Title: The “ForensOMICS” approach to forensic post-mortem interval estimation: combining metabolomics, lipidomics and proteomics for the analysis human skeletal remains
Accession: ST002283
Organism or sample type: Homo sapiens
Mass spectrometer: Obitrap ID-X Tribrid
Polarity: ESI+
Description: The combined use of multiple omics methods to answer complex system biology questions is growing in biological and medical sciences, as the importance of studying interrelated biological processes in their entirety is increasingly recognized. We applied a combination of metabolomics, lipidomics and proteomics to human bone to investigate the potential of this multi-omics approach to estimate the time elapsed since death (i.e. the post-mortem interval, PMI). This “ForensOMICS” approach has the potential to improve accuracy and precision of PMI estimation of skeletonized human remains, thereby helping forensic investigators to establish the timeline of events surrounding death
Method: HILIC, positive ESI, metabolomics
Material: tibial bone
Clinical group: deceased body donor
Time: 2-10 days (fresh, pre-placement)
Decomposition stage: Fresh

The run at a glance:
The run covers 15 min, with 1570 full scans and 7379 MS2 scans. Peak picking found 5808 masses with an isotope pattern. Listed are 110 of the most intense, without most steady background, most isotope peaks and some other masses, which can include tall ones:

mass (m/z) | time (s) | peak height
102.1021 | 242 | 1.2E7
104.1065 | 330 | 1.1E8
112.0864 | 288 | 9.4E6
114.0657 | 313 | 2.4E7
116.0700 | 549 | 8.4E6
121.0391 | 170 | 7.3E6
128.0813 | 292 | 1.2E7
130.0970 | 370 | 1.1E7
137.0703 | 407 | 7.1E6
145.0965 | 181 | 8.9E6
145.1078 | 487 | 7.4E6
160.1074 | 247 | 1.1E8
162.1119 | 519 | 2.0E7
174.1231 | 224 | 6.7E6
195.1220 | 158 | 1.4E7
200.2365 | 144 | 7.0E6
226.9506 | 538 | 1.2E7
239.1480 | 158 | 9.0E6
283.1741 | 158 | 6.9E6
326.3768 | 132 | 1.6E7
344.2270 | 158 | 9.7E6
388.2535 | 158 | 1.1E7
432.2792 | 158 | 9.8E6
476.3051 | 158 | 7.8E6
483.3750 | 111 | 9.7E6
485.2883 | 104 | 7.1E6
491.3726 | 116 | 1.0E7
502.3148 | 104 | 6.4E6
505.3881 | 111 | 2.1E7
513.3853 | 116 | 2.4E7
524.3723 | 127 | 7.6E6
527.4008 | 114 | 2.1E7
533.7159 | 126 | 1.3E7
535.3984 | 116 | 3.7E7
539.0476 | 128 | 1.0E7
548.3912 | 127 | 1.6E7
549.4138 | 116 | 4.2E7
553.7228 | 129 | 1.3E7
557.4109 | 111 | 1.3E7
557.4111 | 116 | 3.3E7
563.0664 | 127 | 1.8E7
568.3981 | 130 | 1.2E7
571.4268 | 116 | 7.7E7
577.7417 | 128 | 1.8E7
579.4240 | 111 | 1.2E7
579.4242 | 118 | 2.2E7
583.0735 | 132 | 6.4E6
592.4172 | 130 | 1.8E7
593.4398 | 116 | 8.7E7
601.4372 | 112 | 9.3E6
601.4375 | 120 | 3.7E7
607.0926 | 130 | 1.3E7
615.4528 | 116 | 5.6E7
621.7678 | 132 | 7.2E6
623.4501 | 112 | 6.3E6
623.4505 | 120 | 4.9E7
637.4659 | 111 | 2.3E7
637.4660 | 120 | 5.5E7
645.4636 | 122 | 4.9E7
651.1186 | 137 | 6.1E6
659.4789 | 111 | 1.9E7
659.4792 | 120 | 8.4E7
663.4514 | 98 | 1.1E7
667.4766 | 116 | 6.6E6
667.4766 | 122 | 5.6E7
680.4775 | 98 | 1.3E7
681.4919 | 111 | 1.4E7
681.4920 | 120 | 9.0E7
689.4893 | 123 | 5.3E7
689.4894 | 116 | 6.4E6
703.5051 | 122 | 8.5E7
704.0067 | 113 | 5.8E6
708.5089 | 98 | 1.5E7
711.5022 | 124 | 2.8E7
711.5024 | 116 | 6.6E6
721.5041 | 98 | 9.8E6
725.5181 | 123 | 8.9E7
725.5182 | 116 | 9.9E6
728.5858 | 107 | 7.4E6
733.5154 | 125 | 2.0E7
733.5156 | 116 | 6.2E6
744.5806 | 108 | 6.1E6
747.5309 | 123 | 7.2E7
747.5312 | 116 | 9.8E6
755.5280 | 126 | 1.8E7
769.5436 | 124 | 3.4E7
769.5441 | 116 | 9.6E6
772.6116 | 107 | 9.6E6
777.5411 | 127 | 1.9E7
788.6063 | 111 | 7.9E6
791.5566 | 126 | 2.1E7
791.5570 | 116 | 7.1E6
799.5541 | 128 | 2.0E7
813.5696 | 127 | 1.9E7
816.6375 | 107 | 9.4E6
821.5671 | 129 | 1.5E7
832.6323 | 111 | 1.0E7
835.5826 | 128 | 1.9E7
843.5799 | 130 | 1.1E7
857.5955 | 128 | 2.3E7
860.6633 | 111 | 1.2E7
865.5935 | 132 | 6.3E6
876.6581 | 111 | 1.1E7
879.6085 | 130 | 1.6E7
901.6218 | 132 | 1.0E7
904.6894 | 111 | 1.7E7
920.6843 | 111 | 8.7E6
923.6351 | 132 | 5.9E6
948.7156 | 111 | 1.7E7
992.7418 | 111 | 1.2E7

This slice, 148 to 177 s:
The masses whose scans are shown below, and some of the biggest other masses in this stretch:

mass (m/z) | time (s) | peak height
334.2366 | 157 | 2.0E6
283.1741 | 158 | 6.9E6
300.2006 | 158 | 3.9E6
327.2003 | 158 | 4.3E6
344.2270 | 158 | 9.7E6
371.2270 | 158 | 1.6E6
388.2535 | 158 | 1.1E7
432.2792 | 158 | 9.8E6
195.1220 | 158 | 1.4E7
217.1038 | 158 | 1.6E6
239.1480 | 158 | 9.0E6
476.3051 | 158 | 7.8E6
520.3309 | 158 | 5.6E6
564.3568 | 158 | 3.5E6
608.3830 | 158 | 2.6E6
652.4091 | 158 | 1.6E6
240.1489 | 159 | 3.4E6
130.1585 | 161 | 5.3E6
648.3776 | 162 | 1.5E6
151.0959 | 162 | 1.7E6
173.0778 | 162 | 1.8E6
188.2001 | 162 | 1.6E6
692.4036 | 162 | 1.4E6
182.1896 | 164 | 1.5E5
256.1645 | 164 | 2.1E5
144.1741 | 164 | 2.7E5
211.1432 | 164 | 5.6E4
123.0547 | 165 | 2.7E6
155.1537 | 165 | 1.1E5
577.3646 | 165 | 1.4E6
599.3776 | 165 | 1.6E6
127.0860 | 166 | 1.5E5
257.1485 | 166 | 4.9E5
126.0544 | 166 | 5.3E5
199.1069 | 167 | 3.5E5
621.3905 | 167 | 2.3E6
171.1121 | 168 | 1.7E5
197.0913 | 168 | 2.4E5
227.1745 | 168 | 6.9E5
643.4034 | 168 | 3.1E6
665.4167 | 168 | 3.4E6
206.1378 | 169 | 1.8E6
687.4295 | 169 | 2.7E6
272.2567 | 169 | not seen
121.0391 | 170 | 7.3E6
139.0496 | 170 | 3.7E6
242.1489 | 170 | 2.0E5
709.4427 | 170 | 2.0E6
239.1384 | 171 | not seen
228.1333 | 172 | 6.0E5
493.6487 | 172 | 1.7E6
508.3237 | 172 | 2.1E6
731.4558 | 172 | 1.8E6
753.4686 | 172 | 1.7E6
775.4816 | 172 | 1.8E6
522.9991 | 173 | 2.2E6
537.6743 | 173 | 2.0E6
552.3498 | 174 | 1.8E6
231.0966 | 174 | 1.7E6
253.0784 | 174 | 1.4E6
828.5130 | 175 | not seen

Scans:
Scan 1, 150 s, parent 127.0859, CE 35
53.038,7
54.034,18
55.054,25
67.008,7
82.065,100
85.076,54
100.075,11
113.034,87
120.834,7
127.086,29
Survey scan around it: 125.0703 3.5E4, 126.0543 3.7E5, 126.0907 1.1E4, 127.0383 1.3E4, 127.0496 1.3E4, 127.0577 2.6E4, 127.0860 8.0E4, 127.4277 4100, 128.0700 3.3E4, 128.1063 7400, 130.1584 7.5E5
Ion formula C6H11N2O+; adduct and structure open. May be an in-source fragment. Estimated probability 0.98.
Peaks:
- 127.086: precursor
- 100.075: C5H10NO+ loss of HCN
- 85.076: C4H9N2+ loss of C2H2O
- 82.065: C5H8N+ loss of CH3NO
- 55.054: C4H7+ loss of C2H4N2O
- 54.034: C3H4N+ loss of C3H7NO
- 53.038: C4H5+ loss of C2H6N2O

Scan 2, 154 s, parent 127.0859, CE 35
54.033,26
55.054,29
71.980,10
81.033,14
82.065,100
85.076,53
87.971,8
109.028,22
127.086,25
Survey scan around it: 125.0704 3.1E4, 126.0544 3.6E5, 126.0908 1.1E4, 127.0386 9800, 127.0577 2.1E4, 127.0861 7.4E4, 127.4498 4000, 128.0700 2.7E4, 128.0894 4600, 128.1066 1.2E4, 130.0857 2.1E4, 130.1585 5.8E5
Ion formula C6H11N2O+; adduct and structure open. Estimated probability 1.00.
Peaks:
- 127.086: precursor
- 85.076: C4H9N2+ loss of C2H2O
- 82.065: C5H8N+ loss of CH3NO
- 81.033: C5H5O+ loss of CH6N2
- 55.054: C4H7+ loss of C2H4N2O
- 54.033: C3H4N+ loss of C3H7NO

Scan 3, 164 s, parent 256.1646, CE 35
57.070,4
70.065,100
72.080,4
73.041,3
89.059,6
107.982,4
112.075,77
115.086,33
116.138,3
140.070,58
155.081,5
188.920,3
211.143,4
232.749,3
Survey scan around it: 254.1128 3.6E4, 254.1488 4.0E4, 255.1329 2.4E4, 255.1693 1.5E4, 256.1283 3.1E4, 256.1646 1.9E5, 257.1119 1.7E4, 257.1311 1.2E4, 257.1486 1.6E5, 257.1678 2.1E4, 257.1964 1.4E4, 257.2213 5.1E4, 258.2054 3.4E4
Likely formula C12H21N3O3 ([M+H]+, ion C12H22N3O3+). Estimated probability 0.96. Class: Carboxylic acids and derivatives.
Peaks:
- 211.143: C11H19N2O2+ loss of CH3NO
- 155.081: C7H11N2O2+
- 140.070: C7H10NO2+
- 115.086: C5H11N2O+
- 112.075: C6H10NO+
- 70.065: C4H8N+

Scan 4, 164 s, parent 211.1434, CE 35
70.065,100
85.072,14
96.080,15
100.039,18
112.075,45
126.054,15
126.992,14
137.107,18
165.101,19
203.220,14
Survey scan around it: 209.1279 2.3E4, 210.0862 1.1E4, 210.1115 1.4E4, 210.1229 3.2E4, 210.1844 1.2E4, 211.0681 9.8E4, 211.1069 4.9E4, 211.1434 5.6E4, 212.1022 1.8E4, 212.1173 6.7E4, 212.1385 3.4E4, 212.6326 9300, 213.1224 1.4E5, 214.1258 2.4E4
Likely formula C11H18N2O2 ([M+H]+, ion C11H19N2O2+). Estimated probability 1.00. Class: Carboxylic acids and derivatives.
Peaks:
- 165.101: C9H13N2O+ loss of C2H6O
- 137.107: C8H13N2+ loss of C3H6O2
- 126.054: C6H8NO2+ loss of C5H11N
- 112.075: C6H10NO+ loss of C5H9NO
- 100.039: C4H6NO2+
- 96.080: C6H10N+
- 70.065: C4H8N+

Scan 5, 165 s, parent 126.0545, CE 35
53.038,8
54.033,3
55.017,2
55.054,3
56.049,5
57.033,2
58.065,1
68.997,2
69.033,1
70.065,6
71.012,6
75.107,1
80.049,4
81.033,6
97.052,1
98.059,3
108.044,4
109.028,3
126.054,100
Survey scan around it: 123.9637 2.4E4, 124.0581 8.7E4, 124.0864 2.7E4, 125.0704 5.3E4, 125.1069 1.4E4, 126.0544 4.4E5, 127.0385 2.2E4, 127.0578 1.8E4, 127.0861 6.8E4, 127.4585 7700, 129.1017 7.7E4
Ion formula C6H8NO2+; adduct and structure open. Estimated probability 1.00.
Peaks:
- 126.054: precursor
- 109.028: C6H5O2+ loss of NH3
- 108.044: C6H6NO+ loss of H2O
- 98.059: C5H8NO+ loss of CO
- 81.033: C5H5O+ loss of CH3NO
- 80.049: C5H6N+ loss of CH2O2
- 71.012: C3H3O2+ loss of C3H5N
- 70.065: C4H8N+ loss of C2O2
- 69.033: C4H5O+ loss of C2H3NO
- 68.997: C3HO2+ loss of C3H7N
- 57.033: C3H5O+ loss of C3H3NO
- 56.049: C3H6N+ loss of C3H2O2
- 55.054: C4H7+ loss of C2HNO2
- 55.017: C3H3O+ loss of C3H5NO
- 54.033: C3H4N+ loss of C3H4O2
- 53.038: C4H5+ loss of C2H3NO2

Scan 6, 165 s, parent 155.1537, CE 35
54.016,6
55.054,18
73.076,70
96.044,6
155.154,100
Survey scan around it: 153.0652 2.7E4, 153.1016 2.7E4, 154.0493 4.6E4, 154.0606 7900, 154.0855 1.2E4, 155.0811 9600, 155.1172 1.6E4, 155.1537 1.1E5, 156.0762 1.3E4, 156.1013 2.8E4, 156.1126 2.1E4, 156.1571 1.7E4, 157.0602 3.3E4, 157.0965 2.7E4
Likely formula C9H18N2 ([M+H]+, ion C9H19N2+). Estimated probability 0.85.
Ranked candidates for C9H18N2 [M+H]+:
- N'-cyclohexyl-N,N-dimethylmethanimidamide, CN(C)C=NC1CCCCC1: 6%
- N'-cyclohexylpropanimidamide, CCC(N)=NC1CCCCC1: 4%
- N-cyclohexyl-N,N'-dimethylmethanimidamide, CN=CN(C)C1CCCCC1: 3%
- other: 87%
Peaks:
- 155.154: precursor
- 73.076: C3H9N2+ loss of C6H10
- 55.054: C4H7+

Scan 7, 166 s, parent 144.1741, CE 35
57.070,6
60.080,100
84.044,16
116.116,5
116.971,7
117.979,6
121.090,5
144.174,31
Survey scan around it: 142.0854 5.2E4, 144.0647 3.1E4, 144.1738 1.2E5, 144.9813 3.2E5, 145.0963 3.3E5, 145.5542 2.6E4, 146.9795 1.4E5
Ranked ion formulas (unconfirmed): C9H22N+, score 0.64. Assuming C9H22N+: fragment formulas: 60.080 C3H10N+, 57.070 C4H9+. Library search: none.

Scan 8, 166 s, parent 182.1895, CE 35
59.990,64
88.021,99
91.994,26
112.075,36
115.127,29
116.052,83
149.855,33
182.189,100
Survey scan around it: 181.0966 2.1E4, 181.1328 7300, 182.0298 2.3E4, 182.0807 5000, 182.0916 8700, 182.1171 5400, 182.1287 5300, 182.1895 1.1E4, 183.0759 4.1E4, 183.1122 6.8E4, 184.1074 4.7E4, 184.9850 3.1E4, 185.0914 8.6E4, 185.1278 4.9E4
Ion formula C12H24N+; adduct and structure open. A better scan would help confirm this. Some main peaks are unassigned, so the spectrum may be mixed. The spectrum may be mixed.

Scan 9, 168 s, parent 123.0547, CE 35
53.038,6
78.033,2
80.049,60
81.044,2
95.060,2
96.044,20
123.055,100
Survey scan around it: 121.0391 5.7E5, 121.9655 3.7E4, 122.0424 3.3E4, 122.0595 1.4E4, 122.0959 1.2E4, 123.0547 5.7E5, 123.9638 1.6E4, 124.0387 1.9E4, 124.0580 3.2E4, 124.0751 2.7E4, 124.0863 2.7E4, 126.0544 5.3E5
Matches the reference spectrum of Nicotinamide. Formula C6H6N2O, ion [M+H]+, structure NC(=O)c1cccnc1. (Organoheterocyclic compounds / Pyridines and derivatives).
Peaks:
- 123.055: precursor
- 96.044: C5H6NO+ loss of HCN
- 80.049: C5H6N+ loss of HNCO
- 78.033: C5H4N+ loss of CH3NO
- 53.038: C4H5+ loss of C2H2N2O

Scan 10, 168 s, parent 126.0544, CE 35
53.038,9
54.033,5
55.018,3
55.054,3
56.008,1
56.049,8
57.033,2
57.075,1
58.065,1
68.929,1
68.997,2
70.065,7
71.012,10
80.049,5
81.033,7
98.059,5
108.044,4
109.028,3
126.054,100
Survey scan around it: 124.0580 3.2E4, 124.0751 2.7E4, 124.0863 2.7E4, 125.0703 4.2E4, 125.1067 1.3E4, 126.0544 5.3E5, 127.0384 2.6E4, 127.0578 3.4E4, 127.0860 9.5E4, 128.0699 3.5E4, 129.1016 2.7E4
Ion formula C6H8NO2+; adduct and structure open. May be an in-source fragment. Estimated probability 1.00.
Peaks:
- 126.054: precursor
- 109.028: C6H5O2+ loss of NH3
- 108.044: C6H6NO+ loss of H2O
- 98.059: C5H8NO+ loss of CO
- 81.033: C5H5O+ loss of CH3NO
- 80.049: C5H6N+ loss of CH2O2
- 71.012: C3H3O2+ loss of C3H5N
- 70.065: C4H8N+ loss of C2O2
- 68.997: C3HO2+ loss of C3H7N
- 57.033: C3H5O+ loss of C3H3NO
- 56.049: C3H6N+ loss of C3H2O2
- 55.054: C4H7+ loss of C2HNO2
- 55.018: C3H3O+ loss of C3H5NO
- 54.033: C3H4N+ loss of C3H4O2
- 53.038: C4H5+ loss of C2H3NO2

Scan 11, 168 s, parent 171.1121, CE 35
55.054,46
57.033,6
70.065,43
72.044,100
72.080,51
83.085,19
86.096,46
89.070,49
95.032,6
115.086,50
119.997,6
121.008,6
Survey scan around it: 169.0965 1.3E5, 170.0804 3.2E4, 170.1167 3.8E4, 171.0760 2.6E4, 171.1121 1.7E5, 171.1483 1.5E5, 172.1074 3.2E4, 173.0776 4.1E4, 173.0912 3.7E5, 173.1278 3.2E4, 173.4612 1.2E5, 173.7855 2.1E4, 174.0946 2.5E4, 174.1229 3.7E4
Ion formula C8H15N2O2+; adduct and structure open. Estimated probability 0.99.
Peaks:
- 115.086: C5H11N2O+ loss of C3H4O
- 89.070: C3H9N2O+ loss of C5H6O
- 86.096: C5H12N+ loss of C3H3NO2
- 83.085: C6H11+ loss of C2H4N2O2
- 72.080: C4H10N+ loss of C4H5NO2
- 72.044: C3H6NO+ loss of C5H9NO
- 70.065: C4H8N+
- 57.033: C3H5O+
- 55.054: C4H7+

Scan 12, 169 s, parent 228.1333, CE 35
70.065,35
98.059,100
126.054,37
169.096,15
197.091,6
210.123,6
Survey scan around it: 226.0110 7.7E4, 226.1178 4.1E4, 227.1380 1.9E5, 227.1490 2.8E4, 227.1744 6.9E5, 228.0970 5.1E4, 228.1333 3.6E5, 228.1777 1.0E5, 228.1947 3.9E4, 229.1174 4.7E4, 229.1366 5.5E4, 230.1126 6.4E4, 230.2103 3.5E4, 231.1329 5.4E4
Likely formula C10H17N3O3 ([M+H]+, ion C10H18N3O3+). Estimated probability 0.81. Class: Carboxylic acids and derivatives.
Ranked candidates for C10H17N3O3 [M+H]+:
- CNC(=O)C(C)NC(=O)C1CCCN1C=O (in silico): 20%
- other: 80%
Peaks:
- 210.123: C10H16N3O2+ loss of H2O
- 197.091: C9H13N2O3+ loss of CH5N
- 169.096: C8H13N2O2+ loss of C2H5NO
- 126.054: C6H8NO2+
- 98.059: C5H8NO+
- 70.065: C4H8N+

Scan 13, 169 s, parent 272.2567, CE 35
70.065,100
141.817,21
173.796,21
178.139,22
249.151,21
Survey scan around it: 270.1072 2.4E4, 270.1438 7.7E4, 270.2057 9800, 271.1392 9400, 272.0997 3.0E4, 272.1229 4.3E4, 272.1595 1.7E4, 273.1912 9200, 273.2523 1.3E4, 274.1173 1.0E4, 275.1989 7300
Ion formula C16H34NO2+; adduct and structure open. A better scan would help confirm this. Estimated probability 0.97.
Peaks:
- 70.065: C4H8N+

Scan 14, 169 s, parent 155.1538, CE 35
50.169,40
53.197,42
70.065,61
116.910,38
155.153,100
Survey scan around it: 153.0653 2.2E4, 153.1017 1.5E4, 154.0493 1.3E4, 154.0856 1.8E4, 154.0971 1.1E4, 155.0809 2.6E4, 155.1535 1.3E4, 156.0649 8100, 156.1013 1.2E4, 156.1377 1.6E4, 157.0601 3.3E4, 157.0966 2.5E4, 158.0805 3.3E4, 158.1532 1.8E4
Ion formula C9H19N2+; adduct and structure open. A better scan would help confirm this. The spectrum may be mixed.

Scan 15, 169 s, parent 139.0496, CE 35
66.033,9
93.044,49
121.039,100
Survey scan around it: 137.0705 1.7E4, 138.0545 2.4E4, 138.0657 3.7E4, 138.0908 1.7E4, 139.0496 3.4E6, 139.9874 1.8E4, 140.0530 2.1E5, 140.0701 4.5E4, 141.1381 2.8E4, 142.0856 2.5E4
Likely Urocanic acid, O=C(O)C=Cc1cnc[nH]1 or a close isomer (C6H6N2O2, [M+H]+). Estimated probability 0.74. Class: Azoles.
Ranked candidates for C6H6N2O2 [M+H]+:
- Urocanic acid, O=C(O)C=Cc1cnc[nH]1: 20%
- other: 80%
Peaks:
- 121.039: C6H5N2O+ loss of H2O
- 93.044: C5H5N2+ loss of CH2O2
- 66.033: C4H4N+ loss of C2H3NO2

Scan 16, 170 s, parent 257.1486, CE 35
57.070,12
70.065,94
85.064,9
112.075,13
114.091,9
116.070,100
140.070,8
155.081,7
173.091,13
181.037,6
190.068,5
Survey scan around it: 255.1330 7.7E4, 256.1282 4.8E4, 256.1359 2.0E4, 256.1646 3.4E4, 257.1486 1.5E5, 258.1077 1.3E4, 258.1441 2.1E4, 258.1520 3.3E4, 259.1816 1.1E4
Likely formula C12H20N2O4 ([M+H]+, ion C12H21N2O4+). Estimated probability 0.99. Class: Carboxylic acids and derivatives.
Ranked candidates for C12H20N2O4 [M+H]+:
- CC(C)CC(=O)NCC(=O)N1CCCC1C(=O)O (in silico): 7%
- CCCCC(=O)NCC(=O)N1CCCC1C(=O)O (in silico): 3%
- other: 90%
Peaks:
- 173.091: C7H13N2O3+ loss of C5H8O
- 155.081: C7H11N2O2+
- 140.070: C7H10NO2+
- 116.070: C5H10NO2+
- 114.091: C6H12NO+
- 112.075: C6H10NO+
- 85.064: C5H9O+
- 70.065: C4H8N+
- 57.070: C4H9+

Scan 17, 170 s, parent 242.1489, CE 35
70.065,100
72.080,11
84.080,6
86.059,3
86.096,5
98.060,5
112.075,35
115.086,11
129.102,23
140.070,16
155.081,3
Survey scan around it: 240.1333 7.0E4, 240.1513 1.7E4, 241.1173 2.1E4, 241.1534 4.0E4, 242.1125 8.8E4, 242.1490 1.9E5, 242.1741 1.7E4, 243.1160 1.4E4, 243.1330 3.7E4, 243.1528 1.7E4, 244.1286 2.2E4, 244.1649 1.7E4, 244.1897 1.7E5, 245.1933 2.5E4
Likely formula C11H19N3O3 ([M+H]+, ion C11H20N3O3+). Estimated probability 0.89. Class: Carboxylic acids and derivatives.
Peaks:
- 140.070: C7H10NO2+
- 129.102: C6H13N2O+
- 115.086: C5H11N2O+
- 112.075: C6H10NO+
- 98.060: C5H8NO+
- 86.096: C5H12N+
- 84.080: C5H10N+
- 72.080: C4H10N+
- 70.065: C4H8N+

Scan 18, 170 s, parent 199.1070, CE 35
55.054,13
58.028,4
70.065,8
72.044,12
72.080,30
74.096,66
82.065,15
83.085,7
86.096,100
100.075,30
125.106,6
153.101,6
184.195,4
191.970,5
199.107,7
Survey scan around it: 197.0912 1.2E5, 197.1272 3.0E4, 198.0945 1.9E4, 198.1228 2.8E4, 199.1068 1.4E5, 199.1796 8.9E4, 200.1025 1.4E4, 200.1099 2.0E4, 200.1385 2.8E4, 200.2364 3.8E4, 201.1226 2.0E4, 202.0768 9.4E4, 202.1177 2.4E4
Likely formula C9H14N2O3 ([M+H]+, ion C9H15N2O3+). Estimated probability 0.74.
Peaks:
- 199.107: precursor
- 153.101: C8H13N2O+ loss of CH2O2
- 125.106: C7H13N2+ loss of C2H2O3
- 100.075: C5H10NO+ loss of C4H5NO2
- 86.096: C5H12N+
- 83.085: C6H11+
- 82.065: C5H8N+
- 74.096: C4H12N+
- 72.080: C4H10N+
- 72.044: C3H6NO+
- 70.065: C4H8N+
- 58.028: C2H4NO+
- 55.054: C4H7+

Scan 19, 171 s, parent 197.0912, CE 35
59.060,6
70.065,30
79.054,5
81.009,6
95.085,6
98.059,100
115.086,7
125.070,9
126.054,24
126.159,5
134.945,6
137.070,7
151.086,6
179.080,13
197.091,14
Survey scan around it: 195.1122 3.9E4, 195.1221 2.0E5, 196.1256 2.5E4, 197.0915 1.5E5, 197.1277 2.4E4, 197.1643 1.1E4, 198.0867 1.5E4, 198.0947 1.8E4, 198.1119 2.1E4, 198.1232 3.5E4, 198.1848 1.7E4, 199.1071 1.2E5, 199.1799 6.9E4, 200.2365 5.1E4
Ion formula C9H13N2O3+; adduct and structure open. Estimated probability 0.99.
Peaks:
- 197.091: precursor
- 179.080: C9H11N2O2+ loss of H2O
- 151.086: C8H11N2O+ loss of CH2O2
- 137.070: C7H9N2O+ loss of C2H4O2
- 126.054: C6H8NO2+ loss of C3H5NO
- 125.070: C6H9N2O+ loss of C3H4O2
- 115.086: C5H11N2O+ loss of C4H2O2
- 98.059: C5H8NO+ loss of C4H5NO2
- 95.085: C7H11+
- 81.009: C3HN2O+
- 79.054: C6H7+
- 70.065: C4H8N+
- 59.060: C2H7N2+

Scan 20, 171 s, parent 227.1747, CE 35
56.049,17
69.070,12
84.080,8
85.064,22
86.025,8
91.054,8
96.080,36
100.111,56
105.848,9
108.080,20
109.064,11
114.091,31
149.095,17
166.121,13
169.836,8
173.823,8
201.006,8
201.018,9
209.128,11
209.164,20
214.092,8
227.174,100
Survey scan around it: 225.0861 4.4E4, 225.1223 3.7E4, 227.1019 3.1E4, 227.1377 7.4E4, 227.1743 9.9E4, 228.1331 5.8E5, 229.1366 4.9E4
Ion formula C12H23N2O2+; adduct and structure open. Estimated probability 0.99.
Peaks:
- 227.174: precursor
- 209.164: C12H21N2O+ loss of H2O
- 166.121: C10H16NO+ loss of C2H7NO
- 149.095: C10H13O+
- 114.091: C6H12NO+
- 109.064: C7H9O+
- 108.080: C7H10N+
- 100.111: C6H14N+
- 96.080: C6H10N+
- 91.054: C7H7+
- 85.064: C5H9O+
- 84.080: C5H10N+
- 69.070: C5H9+
- 56.049: C3H6N+

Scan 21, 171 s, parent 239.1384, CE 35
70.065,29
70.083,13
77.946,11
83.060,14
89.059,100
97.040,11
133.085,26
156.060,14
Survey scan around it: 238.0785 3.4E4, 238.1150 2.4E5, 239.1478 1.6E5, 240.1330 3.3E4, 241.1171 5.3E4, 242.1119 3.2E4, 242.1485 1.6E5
Ion formula C12H19N2O3+; adduct and structure open. Estimated probability 0.95.
Ranked candidates for C12H18N2O3 [M+H]+:
- Secobarbital, C=CCC1(C(C)CCC)C(O)=NC(=O)N=C1O: 15%
- other: 85%
Peaks:
- 97.040: C4H5N2O+
- 83.060: C4H7N2+
- 70.065: C4H8N+

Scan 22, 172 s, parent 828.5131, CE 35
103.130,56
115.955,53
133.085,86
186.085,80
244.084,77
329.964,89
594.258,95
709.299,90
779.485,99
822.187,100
Best ion formula, uncertain: C36H78NO19+. A better scan would help confirm this. Some main peaks are unassigned, so the spectrum may be mixed.

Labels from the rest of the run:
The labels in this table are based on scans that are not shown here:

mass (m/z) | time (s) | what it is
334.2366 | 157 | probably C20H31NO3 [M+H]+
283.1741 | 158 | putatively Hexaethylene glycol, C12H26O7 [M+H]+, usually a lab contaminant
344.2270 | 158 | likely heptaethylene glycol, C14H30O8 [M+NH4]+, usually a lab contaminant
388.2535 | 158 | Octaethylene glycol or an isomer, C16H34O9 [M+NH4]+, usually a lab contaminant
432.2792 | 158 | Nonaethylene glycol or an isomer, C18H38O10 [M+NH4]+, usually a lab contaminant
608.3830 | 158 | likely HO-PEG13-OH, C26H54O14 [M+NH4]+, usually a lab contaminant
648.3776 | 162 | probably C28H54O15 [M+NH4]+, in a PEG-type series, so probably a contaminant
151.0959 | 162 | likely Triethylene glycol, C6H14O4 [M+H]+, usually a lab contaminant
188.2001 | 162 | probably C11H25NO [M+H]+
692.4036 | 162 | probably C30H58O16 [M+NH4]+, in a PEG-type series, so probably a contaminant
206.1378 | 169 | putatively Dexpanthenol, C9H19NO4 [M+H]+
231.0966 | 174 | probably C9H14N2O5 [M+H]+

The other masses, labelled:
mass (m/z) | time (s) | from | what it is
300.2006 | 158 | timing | probably [M+NH4]+ of the molecule that gives 283.1741 (putatively Hexaethylene glycol), usually a lab contaminant
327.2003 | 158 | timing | probably [M+H]+ of the molecule that gives 344.2270 (likely heptaethylene glycol), usually a lab contaminant
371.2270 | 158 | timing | probably [M+H]+ of the molecule that gives 388.2535 (Octaethylene glycol or an isomer), usually a lab contaminant
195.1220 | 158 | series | likely a PEG-type polymer or detergent, one of a series 44.026 Da apart in neutral mass
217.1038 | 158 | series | likely a PEG-type polymer or detergent, one of a series 44.026 Da apart in neutral mass
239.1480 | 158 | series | likely a PEG-type polymer or detergent, one of a series 44.026 Da apart in neutral mass
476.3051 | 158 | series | likely a PEG-type polymer or detergent, one of a series 44.026 Da apart in neutral mass
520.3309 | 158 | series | likely a PEG-type polymer or detergent, one of a series 44.026 Da apart in neutral mass
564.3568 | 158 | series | likely a PEG-type polymer or detergent, one of a series 44.026 Da apart in neutral mass
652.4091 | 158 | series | likely a PEG-type polymer or detergent, one of a series 44.026 Da apart in neutral mass
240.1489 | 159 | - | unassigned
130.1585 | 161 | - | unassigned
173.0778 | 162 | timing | probably [M+Na]+ of the molecule that gives 151.0959 (likely Triethylene glycol), usually a lab contaminant
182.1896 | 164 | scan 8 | probably C12H24N+ (the spectrum may be mixed)
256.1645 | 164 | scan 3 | probably C12H21N3O3 [M+H]+
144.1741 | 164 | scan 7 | unassigned
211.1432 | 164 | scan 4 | probably C11H18N2O2 [M+H]+
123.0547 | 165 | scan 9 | putatively Nicotinamide, C6H6N2O [M+H]+
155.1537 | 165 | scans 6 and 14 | probably C9H18N2 [M+H]+
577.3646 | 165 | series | likely a PEG-type polymer or detergent, one of a series 44.026 Da apart in neutral mass
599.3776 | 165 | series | likely a PEG-type polymer or detergent, one of a series 44.026 Da apart in neutral mass
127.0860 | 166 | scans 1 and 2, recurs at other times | C6H11N2O+ (perhaps background, or a peak's tail)
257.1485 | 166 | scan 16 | probably C12H20N2O4 [M+H]+
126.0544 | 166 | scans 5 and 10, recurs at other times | C6H8NO2+ (perhaps background, or a peak's tail)
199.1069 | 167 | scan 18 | probably C9H14N2O3 [M+H]+
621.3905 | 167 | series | likely a PEG-type polymer or detergent, one of a series 44.026 Da apart in neutral mass
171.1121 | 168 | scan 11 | C8H15N2O2+
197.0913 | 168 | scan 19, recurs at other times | C9H13N2O3+ (perhaps background, or a peak's tail)
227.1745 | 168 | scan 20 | C12H23N2O2+
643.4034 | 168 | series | likely a PEG-type polymer or detergent, one of a series 44.026 Da apart in neutral mass
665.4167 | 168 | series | likely a PEG-type polymer or detergent, one of a series 44.026 Da apart in neutral mass
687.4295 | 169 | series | likely a PEG-type polymer or detergent, one of a series 44.026 Da apart in neutral mass
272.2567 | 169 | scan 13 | probably C16H34NO2+ (not in the survey scan, so doubtful)
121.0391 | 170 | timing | probably [M+H-H2O]+ of the molecule that gives 139.0496 (likely Urocanic acid or an isomer)
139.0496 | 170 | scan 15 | likely Urocanic acid or an isomer, C6H6N2O2 [M+H]+
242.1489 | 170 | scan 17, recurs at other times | probably C11H19N3O3 [M+H]+ (perhaps background, or a peak's tail)
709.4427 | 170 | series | likely a PEG-type polymer or detergent, one of a series 44.026 Da apart in neutral mass
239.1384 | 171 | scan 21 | C12H19N2O3+ (not in the survey scan, so doubtful)
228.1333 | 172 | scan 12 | probably C10H17N3O3 [M+H]+
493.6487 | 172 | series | likely a PEG-type polymer or detergent, one of a series 44.026 Da apart in neutral mass
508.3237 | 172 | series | likely a PEG-type polymer or detergent, one of a series 44.026 Da apart in neutral mass
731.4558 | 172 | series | likely a PEG-type polymer or detergent, one of a series 44.026 Da apart in neutral mass
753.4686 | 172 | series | likely a PEG-type polymer or detergent, one of a series 44.026 Da apart in neutral mass
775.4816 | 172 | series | likely a PEG-type polymer or detergent, one of a series 44.026 Da apart in neutral mass
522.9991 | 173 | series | likely a PEG-type polymer or detergent, one of a series 44.026 Da apart in neutral mass
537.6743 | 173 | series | likely a PEG-type polymer or detergent, one of a series 44.026 Da apart in neutral mass
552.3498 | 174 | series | likely a PEG-type polymer or detergent, one of a series 44.026 Da apart in neutral mass
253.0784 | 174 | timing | probably [M+Na]+ of the molecule that gives 231.0966 (C9H14N2O5)
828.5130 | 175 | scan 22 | tentatively C36H78NO19+ (the spectrum may be mixed) (not in the survey scan, so doubtful)

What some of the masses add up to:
- At 158 s, 2 masses probably come from one molecule, Octaethylene glycol or an isomer (C16H34O9), usually a lab contaminant: 388.2535 [M+NH4]+ and 371.2270 [M+H]+.
- At 158 s, 2 masses probably come from one molecule, likely heptaethylene glycol (C14H30O8), usually a lab contaminant: 344.2270 [M+NH4]+ and 327.2003 [M+H]+.
- At 158 s, 2 masses probably come from one molecule, putatively Hexaethylene glycol (C12H26O7), usually a lab contaminant: 283.1741 [M+H]+ and 300.2006 [M+NH4]+.
- At 162 s, 2 masses probably come from one molecule, likely Triethylene glycol (C6H14O4), usually a lab contaminant: 151.0959 [M+H]+ and 173.0778 [M+Na]+.
- At 170 s, 2 masses probably come from one molecule, likely Urocanic acid or an isomer (C6H6N2O2): 139.0496 [M+H]+ and 121.0391 [M+H-H2O]+.
- At 174 s, 2 masses probably come from one molecule, C9H14N2O5: 231.0966 [M+H]+ and 253.0784 [M+Na]+.